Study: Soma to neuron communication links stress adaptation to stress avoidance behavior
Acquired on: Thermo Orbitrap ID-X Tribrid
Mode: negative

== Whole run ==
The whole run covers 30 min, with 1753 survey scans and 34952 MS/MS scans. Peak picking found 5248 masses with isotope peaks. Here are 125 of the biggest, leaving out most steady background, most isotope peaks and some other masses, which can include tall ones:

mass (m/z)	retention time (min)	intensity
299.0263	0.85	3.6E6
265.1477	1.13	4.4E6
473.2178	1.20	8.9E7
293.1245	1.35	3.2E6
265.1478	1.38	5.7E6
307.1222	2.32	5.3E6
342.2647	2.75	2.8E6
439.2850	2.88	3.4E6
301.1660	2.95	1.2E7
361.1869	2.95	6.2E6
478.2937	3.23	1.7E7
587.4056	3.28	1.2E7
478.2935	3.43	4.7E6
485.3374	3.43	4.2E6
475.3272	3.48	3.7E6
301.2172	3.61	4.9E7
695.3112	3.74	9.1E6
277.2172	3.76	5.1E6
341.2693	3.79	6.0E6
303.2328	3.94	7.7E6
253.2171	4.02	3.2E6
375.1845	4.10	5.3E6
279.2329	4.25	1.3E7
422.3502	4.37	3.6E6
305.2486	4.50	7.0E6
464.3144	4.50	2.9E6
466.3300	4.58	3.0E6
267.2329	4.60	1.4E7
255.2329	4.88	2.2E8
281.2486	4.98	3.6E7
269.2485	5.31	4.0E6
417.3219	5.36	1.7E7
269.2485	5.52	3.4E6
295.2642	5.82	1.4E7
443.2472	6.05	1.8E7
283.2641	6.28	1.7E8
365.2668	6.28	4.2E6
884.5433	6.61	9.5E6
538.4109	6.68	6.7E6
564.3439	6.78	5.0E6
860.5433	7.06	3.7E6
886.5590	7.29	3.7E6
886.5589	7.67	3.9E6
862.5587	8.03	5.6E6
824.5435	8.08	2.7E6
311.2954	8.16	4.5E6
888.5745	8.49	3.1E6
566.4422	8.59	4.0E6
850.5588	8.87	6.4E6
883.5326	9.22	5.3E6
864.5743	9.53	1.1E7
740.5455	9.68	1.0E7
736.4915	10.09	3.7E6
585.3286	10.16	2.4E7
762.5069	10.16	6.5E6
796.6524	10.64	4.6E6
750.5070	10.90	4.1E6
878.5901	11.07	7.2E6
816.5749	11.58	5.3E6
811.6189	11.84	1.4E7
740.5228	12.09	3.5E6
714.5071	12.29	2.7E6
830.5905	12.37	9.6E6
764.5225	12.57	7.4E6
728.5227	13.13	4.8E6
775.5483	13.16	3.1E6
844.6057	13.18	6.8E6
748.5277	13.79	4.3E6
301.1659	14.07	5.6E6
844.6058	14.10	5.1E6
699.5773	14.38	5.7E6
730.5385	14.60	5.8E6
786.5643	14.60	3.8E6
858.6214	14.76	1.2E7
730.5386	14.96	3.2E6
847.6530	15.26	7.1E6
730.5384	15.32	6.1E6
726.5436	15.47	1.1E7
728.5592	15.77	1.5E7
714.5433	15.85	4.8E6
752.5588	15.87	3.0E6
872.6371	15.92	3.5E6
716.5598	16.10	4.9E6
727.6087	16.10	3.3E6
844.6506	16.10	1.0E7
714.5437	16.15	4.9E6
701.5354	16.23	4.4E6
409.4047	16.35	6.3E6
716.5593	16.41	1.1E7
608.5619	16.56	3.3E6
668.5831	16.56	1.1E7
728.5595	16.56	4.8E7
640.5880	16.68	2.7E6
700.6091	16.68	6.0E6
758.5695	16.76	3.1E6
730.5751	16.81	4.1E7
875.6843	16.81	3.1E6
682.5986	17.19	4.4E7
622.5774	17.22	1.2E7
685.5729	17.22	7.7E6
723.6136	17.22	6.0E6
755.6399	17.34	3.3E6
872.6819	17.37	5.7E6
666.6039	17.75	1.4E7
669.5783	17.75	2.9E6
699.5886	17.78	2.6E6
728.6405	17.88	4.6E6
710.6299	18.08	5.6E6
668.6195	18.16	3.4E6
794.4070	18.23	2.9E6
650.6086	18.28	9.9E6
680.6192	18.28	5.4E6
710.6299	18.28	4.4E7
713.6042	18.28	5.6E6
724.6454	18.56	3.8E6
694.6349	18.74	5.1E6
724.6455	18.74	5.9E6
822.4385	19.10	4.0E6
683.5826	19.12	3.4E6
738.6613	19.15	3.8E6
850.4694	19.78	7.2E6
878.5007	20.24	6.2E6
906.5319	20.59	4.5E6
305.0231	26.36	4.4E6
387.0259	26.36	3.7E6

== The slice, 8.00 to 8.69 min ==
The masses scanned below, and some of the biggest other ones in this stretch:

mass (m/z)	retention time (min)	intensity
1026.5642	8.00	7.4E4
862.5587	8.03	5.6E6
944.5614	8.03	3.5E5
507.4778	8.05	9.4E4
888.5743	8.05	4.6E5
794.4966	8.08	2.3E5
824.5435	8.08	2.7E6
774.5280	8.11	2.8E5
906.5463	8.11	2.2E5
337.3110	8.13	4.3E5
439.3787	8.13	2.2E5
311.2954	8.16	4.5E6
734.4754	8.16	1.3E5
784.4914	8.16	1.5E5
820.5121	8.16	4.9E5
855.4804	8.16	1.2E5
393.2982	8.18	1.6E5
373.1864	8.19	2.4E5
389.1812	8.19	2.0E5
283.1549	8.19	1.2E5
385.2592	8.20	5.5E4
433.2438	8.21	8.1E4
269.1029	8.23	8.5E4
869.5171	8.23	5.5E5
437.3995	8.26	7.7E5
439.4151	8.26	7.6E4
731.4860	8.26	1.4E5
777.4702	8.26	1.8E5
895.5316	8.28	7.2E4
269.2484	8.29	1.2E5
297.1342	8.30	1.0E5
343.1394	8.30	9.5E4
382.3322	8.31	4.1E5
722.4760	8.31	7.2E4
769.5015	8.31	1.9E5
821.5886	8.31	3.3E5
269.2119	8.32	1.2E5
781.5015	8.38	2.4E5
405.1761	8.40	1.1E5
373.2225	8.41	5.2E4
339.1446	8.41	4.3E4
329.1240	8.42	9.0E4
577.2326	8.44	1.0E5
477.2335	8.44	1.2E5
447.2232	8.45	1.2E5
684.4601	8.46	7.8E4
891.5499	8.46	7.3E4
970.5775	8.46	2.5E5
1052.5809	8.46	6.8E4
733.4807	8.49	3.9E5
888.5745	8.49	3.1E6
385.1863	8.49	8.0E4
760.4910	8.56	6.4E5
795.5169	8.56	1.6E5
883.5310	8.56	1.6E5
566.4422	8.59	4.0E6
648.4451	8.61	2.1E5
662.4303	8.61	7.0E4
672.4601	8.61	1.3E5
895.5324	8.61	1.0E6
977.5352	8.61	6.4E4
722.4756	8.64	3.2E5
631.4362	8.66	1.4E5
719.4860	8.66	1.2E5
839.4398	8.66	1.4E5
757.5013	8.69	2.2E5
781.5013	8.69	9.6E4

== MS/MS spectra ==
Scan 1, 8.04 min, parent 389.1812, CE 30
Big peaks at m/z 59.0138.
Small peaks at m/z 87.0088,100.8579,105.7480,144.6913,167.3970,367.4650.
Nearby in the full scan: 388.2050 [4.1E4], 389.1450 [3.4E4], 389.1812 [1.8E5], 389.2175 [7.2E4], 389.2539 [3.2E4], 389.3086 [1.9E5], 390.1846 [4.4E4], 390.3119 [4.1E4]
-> Ion formula C18H29O9-; adduct and structure open. Confidence 0.94. The spectrum may be mixed.
Peak assignments:
87.0088 C3H3O3-
59.0138 C2H3O2-

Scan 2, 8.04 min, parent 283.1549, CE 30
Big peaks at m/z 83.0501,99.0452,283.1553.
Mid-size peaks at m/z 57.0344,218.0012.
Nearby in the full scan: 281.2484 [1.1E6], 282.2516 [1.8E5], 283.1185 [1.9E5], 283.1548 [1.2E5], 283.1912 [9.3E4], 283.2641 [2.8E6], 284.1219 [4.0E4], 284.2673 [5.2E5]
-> Ion formula C15H23O5-; adduct and structure open. Confidence 0.96.
Peak assignments:
283.1553 C15H23O5- precursor
99.0452 C5H7O2-
83.0501 C5H7O-
57.0344 C3H5O-
Structure candidates for C15H24O5 [M-H]-, most likely first:
CC(C=O)C1CCC(C)C2CCC(C)(O)OOC12C=O: 0.04
elgonene E, CC(=CCC(O)C(C)(O)C1CC=C(CO)CC1)C(=O)O: 0.04
CC(=O)CCC1C(C)CCC2C(C)C(O)OOC12C=O: 0.03
other: 0.89

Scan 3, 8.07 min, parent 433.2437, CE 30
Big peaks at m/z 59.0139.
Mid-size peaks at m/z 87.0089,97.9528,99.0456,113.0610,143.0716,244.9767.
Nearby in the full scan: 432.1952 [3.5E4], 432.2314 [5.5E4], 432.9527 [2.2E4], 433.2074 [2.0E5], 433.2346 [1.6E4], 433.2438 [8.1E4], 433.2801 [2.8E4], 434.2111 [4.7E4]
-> Tentative composition C21H37O9-. A better scan would help confirm this. Confidence 0.81. The spectrum may be mixed.
Peak assignments:
143.0716 C7H11O3-
113.0610 C6H9O2-
99.0456 C5H7O2-
87.0089 C3H3O3-
59.0139 C2H3O2-

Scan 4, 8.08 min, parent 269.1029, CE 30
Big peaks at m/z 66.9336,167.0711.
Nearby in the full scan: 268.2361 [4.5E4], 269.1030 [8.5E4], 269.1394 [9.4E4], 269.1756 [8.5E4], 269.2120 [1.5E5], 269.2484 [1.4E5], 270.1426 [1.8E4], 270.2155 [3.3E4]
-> Tentative composition C13H17O6-. A better scan would help confirm this. The spectrum may be mixed.

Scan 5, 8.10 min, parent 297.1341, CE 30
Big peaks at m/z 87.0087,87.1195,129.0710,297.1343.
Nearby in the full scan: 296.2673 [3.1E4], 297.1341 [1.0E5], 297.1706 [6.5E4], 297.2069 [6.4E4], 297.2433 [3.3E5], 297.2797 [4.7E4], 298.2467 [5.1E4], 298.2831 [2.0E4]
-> Ion formula C15H21O6-; adduct and structure open. This ion alone may not settle the call. Confidence 0.94.
Peak assignments:
297.1343 C15H21O6- precursor
129.0710 C10H9-
87.0087 C3H3O3-

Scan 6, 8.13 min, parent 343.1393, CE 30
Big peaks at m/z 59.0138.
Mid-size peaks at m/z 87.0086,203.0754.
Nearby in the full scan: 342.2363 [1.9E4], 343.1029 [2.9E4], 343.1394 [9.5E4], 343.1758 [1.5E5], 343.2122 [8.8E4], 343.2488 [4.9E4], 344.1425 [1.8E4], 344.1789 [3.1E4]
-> Tentative composition C16H23O8-. Confidence 0.85. The spectrum may be mixed.
Peak assignments:
87.0086 C3H3O3-
59.0138 C2H3O2-

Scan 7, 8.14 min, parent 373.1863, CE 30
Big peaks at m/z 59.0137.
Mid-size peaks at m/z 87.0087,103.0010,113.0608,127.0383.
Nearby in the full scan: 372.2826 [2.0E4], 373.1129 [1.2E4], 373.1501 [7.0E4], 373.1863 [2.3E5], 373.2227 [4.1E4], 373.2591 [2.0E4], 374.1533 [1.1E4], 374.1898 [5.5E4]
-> Tentative composition C18H29O8-. Confidence 0.85.
Peak assignments:
113.0608 C6H9O2-
87.0087 C3H3O3-
59.0137 C2H3O2-

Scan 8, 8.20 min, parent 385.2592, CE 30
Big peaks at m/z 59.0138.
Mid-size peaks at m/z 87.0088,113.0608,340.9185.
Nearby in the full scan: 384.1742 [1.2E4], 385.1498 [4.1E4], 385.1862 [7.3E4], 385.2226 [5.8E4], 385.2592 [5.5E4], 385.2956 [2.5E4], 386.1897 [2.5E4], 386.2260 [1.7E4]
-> Ion formula C21H37O6-; adduct and structure open. Confidence 0.95.
Peak assignments:
113.0608 C6H9O2-
87.0088 C3H3O3-
59.0138 C2H3O2-

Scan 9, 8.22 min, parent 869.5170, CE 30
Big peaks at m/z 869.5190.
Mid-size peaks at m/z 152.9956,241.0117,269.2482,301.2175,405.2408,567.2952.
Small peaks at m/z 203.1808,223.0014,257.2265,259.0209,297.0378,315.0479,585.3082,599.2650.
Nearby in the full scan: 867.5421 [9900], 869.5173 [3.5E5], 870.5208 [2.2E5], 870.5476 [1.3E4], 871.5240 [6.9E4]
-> The fragments point to phosphatidylinositol: PI 17:0_20:5, C46H79O13P, [M-H]-. Double-bond positions are not determined.
Peak assignments:
869.5190 C46H78O13P- precursor
567.2952 C26H48O11P-
405.2408 C20H38O6P-
315.0479 C9H16O10P-
301.2175 C20H29O2-
297.0378 C9H14O9P-
269.2482 C17H33O2-
257.2265 C19H29-
241.0117 C6H10O8P-
223.0014 C6H8O7P-
203.1808 C15H23-
152.9956 C3H6O5P-

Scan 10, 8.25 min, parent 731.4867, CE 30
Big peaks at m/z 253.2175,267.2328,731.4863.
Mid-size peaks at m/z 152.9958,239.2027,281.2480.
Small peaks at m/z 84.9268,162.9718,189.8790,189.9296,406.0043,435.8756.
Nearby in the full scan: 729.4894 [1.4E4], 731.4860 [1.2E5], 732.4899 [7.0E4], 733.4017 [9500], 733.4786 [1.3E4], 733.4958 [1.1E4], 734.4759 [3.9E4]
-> [M-H]- of PG 16:1_17:1, C39H73O10P (rule-based lipid annotation).
Peak assignments:
731.4863 C39H72O10P- precursor
281.2480 C18H33O2-
267.2328 C17H31O2-
253.2175 C16H29O2-
152.9958 C3H6O5P-

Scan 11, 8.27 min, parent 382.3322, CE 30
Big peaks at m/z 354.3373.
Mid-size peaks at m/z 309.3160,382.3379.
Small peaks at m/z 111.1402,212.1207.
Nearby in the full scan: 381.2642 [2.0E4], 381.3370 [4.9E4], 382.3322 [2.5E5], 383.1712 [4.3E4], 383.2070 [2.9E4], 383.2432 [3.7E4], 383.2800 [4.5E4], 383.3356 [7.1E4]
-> Ion formula C23H44NO3-; adduct and structure open. Confidence 0.96.
Peak assignments:
354.3373 C22H44NO2-
309.3160 C21H41O-

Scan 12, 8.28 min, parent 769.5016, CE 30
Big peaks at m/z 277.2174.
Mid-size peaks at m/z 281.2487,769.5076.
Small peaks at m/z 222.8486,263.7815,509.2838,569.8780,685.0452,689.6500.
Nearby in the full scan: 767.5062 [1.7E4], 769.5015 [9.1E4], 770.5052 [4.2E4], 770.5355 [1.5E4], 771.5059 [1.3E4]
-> Ion C42H74O10P-, likely [M-H]- of C42H75O10P; structure open. Confidence 0.97. Class: Glycerophospholipids.
Peak assignments:
769.5076 C42H74O10P- precursor
281.2487 C18H33O2-
277.2174 C18H29O2-

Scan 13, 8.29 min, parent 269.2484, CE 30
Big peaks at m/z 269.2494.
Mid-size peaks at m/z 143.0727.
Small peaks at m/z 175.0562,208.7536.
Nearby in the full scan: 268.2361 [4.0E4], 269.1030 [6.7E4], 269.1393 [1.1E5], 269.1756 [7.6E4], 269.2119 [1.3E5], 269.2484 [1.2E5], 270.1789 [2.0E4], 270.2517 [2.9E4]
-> Tentative composition C17H33O2-. Possibly formed in the source. The spectrum may be mixed.

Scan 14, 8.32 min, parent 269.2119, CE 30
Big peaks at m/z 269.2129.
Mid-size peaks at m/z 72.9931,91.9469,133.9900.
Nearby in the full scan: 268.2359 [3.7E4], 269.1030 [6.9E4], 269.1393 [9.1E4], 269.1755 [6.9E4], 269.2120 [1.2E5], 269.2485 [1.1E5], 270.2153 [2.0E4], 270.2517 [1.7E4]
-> Tentative composition C16H29O3-. The spectrum may be mixed.

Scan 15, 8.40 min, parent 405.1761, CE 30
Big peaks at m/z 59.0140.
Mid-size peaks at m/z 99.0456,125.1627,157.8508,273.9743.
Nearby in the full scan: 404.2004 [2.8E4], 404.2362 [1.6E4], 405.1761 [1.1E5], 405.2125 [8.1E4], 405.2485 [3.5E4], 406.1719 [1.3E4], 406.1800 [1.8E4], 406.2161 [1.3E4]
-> Ion formula C18H29O10-; adduct and structure open. Confidence 0.97.
Peak assignments:
99.0456 C5H7O2-
59.0140 C2H3O2-

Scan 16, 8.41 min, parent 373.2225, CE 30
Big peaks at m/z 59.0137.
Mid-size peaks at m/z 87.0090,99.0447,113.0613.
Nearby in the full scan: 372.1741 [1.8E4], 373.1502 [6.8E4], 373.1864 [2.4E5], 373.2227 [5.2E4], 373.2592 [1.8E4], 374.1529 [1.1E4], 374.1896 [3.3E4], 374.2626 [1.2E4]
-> Ion formula C19H33O7-; adduct and structure open. Confidence 0.96.
Peak assignments:
113.0613 C6H9O2-
99.0447 C5H7O2-
87.0090 C3H3O3-
59.0137 C2H3O2-

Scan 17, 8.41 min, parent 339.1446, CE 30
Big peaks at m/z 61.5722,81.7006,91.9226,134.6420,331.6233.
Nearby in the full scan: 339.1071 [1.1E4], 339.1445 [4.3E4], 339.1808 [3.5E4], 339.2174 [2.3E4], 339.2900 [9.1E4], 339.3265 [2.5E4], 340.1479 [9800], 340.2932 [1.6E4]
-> Ion formula C17H23O7-; adduct and structure open. This ion alone may not settle the call. The spectrum may be mixed.

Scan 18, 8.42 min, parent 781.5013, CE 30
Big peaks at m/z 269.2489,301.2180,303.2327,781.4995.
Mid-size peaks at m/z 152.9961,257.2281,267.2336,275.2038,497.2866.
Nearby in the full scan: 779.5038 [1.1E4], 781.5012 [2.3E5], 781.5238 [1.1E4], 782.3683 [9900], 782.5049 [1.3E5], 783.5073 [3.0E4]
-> Level 3: PG 37:5 | C43H75O10P | [M-H]-.
Peak assignments:
781.4995 C43H74O10P- precursor
303.2327 C20H31O2-
301.2180 C20H29O2-
269.2489 C17H33O2-
267.2336 C17H31O2-
257.2281 C19H29-
152.9961 C3H6O5P-

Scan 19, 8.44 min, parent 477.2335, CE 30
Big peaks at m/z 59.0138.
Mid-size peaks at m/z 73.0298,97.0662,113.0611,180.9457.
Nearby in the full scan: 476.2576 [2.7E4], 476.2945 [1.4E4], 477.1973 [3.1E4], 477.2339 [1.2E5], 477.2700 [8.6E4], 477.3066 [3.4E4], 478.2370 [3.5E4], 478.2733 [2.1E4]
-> Ion formula C22H37O11-; adduct and structure open. Confidence 0.91.
Peak assignments:
113.0611 C6H9O2-
97.0662 C6H9O-
73.0298 C3H5O2-
59.0138 C2H3O2-

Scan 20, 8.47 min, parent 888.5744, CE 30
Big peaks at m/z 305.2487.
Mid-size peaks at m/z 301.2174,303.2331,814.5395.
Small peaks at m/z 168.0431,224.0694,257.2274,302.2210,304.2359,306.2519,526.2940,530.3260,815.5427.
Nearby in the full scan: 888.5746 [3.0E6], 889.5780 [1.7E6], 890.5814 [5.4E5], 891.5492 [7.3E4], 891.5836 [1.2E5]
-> Level 3: PC 40:8 | C48H80NO8P | [M+CH3COO]-.
Peak assignments:
814.5395 C47H77NO8P-
305.2487 C20H33O2-
303.2331 C20H31O2-
301.2174 C20H29O2-
257.2274 C19H29-
224.0694 C7H15NO5P-
168.0431 C4H11NO4P-

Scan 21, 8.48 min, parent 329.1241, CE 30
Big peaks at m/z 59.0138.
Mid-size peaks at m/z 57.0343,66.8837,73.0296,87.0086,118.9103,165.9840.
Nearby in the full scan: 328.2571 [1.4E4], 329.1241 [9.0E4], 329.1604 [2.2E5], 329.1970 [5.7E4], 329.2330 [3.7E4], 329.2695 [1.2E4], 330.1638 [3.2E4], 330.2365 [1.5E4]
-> Tentative composition C15H21O8-. Confidence 0.79. The spectrum may be mixed.
Peak assignments:
87.0086 C3H3O3-
73.0296 C3H5O2-
59.0138 C2H3O2-
57.0343 C3H5O-

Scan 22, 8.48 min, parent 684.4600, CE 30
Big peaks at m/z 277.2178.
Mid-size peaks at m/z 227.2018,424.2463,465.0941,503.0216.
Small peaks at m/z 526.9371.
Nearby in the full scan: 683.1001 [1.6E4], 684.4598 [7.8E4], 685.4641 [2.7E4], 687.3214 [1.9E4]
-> Ion C37H67NO8P-, likely [M-H]- of C37H68NO8P; structure open. Confidence 0.98. Class: Glycerophospholipids.
Peak assignments:
424.2463 C19H39NO7P-
277.2178 C18H29O2-
227.2018 C14H27O2-

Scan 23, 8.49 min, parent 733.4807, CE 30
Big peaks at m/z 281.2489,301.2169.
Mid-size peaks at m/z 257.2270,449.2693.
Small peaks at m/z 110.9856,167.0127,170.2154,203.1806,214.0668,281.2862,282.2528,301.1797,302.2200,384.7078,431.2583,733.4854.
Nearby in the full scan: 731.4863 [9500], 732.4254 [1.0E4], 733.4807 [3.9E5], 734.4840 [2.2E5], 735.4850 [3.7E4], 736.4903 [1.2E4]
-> Ion C42H70O8P-, likely [M-H]- of C42H71O8P; structure open. Confidence 0.99. Class: Glycerophospholipids.
Peak assignments:
733.4854 C42H70O8P- precursor
301.2169 C20H29O2-
281.2489 C18H33O2-
257.2270 C19H29-
110.9856 CH4O4P-
Structure candidates for C42H71O8P [M-H]-, most likely first:
CCC=CCC=CCC=CCC=CCC=CCCCC(=O)OC(COC(=O)CCCCCCCC=CCCCCCCCC)COP(=O)(O)OC: 0.47
CCC=CCC=CCC=CCC=CCC=CCCCC(=O)OCC(COP(=O)(O)OC)OC(=O)CCCCCCCC=CCCCCCCCC (in silico): 0.04
other: 0.49

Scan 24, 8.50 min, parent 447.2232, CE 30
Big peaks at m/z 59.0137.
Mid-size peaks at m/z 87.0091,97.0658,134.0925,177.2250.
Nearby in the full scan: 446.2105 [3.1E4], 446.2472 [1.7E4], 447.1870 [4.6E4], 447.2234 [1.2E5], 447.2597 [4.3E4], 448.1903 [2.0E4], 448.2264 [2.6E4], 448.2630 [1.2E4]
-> Ion formula C21H35O10-; adduct and structure open. Confidence 0.92.
Peak assignments:
97.0658 C6H9O-
87.0091 C3H3O3-
59.0137 C2H3O2-

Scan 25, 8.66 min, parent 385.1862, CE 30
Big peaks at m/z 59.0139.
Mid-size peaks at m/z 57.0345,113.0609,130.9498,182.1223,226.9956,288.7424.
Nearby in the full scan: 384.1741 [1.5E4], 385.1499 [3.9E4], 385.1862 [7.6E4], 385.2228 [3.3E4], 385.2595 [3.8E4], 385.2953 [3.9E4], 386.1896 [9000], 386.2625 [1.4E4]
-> Ion formula C19H29O8-; adduct and structure open. Confidence 0.93.
Peak assignments:
113.0609 C6H9O2-
59.0139 C2H3O2-
57.0345 C3H5O-

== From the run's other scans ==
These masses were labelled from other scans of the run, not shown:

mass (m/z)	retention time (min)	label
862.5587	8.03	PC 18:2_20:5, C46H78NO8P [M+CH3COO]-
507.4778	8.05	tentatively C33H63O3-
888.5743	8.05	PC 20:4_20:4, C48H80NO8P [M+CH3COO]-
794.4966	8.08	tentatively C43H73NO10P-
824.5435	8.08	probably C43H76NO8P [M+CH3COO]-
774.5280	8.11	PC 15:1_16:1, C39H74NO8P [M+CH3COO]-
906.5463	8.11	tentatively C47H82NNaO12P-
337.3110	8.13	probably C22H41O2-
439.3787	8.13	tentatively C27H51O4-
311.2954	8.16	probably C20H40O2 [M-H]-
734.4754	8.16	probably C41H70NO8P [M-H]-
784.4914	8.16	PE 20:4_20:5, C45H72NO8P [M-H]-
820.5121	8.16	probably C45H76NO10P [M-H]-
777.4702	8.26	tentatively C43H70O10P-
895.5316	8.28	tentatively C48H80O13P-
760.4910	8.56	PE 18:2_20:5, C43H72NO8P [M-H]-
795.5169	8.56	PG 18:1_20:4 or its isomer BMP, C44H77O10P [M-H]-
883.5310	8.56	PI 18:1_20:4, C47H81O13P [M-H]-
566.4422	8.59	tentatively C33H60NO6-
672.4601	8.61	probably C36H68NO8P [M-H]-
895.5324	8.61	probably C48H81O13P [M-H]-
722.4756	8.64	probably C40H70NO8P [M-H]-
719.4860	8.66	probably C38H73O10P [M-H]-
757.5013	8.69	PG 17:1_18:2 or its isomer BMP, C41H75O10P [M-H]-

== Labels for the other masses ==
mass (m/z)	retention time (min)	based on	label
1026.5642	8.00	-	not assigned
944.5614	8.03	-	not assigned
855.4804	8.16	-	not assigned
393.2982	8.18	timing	probably [M-H+CH3COONa]- of the molecule that gives 311.2954 (C20H40O2)
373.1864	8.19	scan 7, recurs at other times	tentatively C18H29O8- (perhaps background, or a peak's tail)
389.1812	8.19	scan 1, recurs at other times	C18H29O9- (the spectrum may be mixed) (perhaps background, or a peak's tail)
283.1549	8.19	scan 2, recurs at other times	C15H23O5- (perhaps background, or a peak's tail)
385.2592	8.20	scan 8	C21H37O6-
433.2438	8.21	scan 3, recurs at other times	tentatively C21H37O9- (the spectrum may be mixed) (perhaps background, or a peak's tail)
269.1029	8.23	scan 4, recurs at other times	tentatively C13H17O6- (the spectrum may be mixed) (perhaps background, or a peak's tail)
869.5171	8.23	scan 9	PI 17:0_20:5, C46H79O13P [M-H]-
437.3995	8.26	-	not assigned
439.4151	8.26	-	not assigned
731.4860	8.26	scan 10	PG 16:1_17:1 or its isomer BMP, C39H73O10P [M-H]-
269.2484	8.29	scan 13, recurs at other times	tentatively C17H33O2- (the spectrum may be mixed) (perhaps background, or a peak's tail)
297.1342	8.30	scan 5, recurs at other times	probably C15H21O6- (perhaps background, or a peak's tail)
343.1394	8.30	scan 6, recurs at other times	tentatively C16H23O8- (the spectrum may be mixed) (perhaps background, or a peak's tail)
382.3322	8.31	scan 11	C23H44NO3-
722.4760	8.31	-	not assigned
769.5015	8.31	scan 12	probably C42H75O10P [M-H]-
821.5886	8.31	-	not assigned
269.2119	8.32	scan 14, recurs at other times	tentatively C16H29O3- (the spectrum may be mixed) (perhaps background, or a peak's tail)
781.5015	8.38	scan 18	PG 37:5 or its isomer BMP, C43H75O10P [M-H]-
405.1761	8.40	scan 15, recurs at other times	C18H29O10- (perhaps background, or a peak's tail)
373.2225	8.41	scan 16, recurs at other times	C19H33O7- (perhaps background, or a peak's tail)
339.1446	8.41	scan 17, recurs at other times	probably C17H23O7- (the spectrum may be mixed) (perhaps background, or a peak's tail)
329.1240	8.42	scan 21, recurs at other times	tentatively C15H21O8- (the spectrum may be mixed) (perhaps background, or a peak's tail)
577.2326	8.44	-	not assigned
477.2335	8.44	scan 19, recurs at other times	C22H37O11- (perhaps background, or a peak's tail)
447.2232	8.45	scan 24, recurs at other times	C21H35O10- (perhaps background, or a peak's tail)
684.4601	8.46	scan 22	probably C37H68NO8P [M-H]-
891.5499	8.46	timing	probably [M+NO3]- of the molecule that gives 888.5745 (PC 40:8)
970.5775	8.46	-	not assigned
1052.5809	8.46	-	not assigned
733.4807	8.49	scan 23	probably C42H71O8P [M-H]-
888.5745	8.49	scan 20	PC 40:8, C48H80NO8P [M+CH3COO]-
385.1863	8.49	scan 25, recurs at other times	C19H29O8- (perhaps background, or a peak's tail)
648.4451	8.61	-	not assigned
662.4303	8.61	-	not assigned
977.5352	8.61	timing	probably [M-H+CH3COONa]- of the molecule that gives 895.5324 (C48H81O13P)
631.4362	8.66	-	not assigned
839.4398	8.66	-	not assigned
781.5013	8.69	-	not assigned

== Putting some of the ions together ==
- At 8.16 min, 2 masses probably come from one molecule, C20H40O2: 311.2954 [M-H]- and 393.2982 [M-H+CH3COONa]-.
- At 8.49 min, 2 masses probably come from one molecule, PC 40:8 (C48H80NO8P): 888.5745 [M+CH3COO]- and 891.5499 [M+NO3]-.
- At 8.61 min, 2 masses probably come from one molecule, C48H81O13P: 895.5324 [M-H]- and 977.5352 [M-H+CH3COONa]-.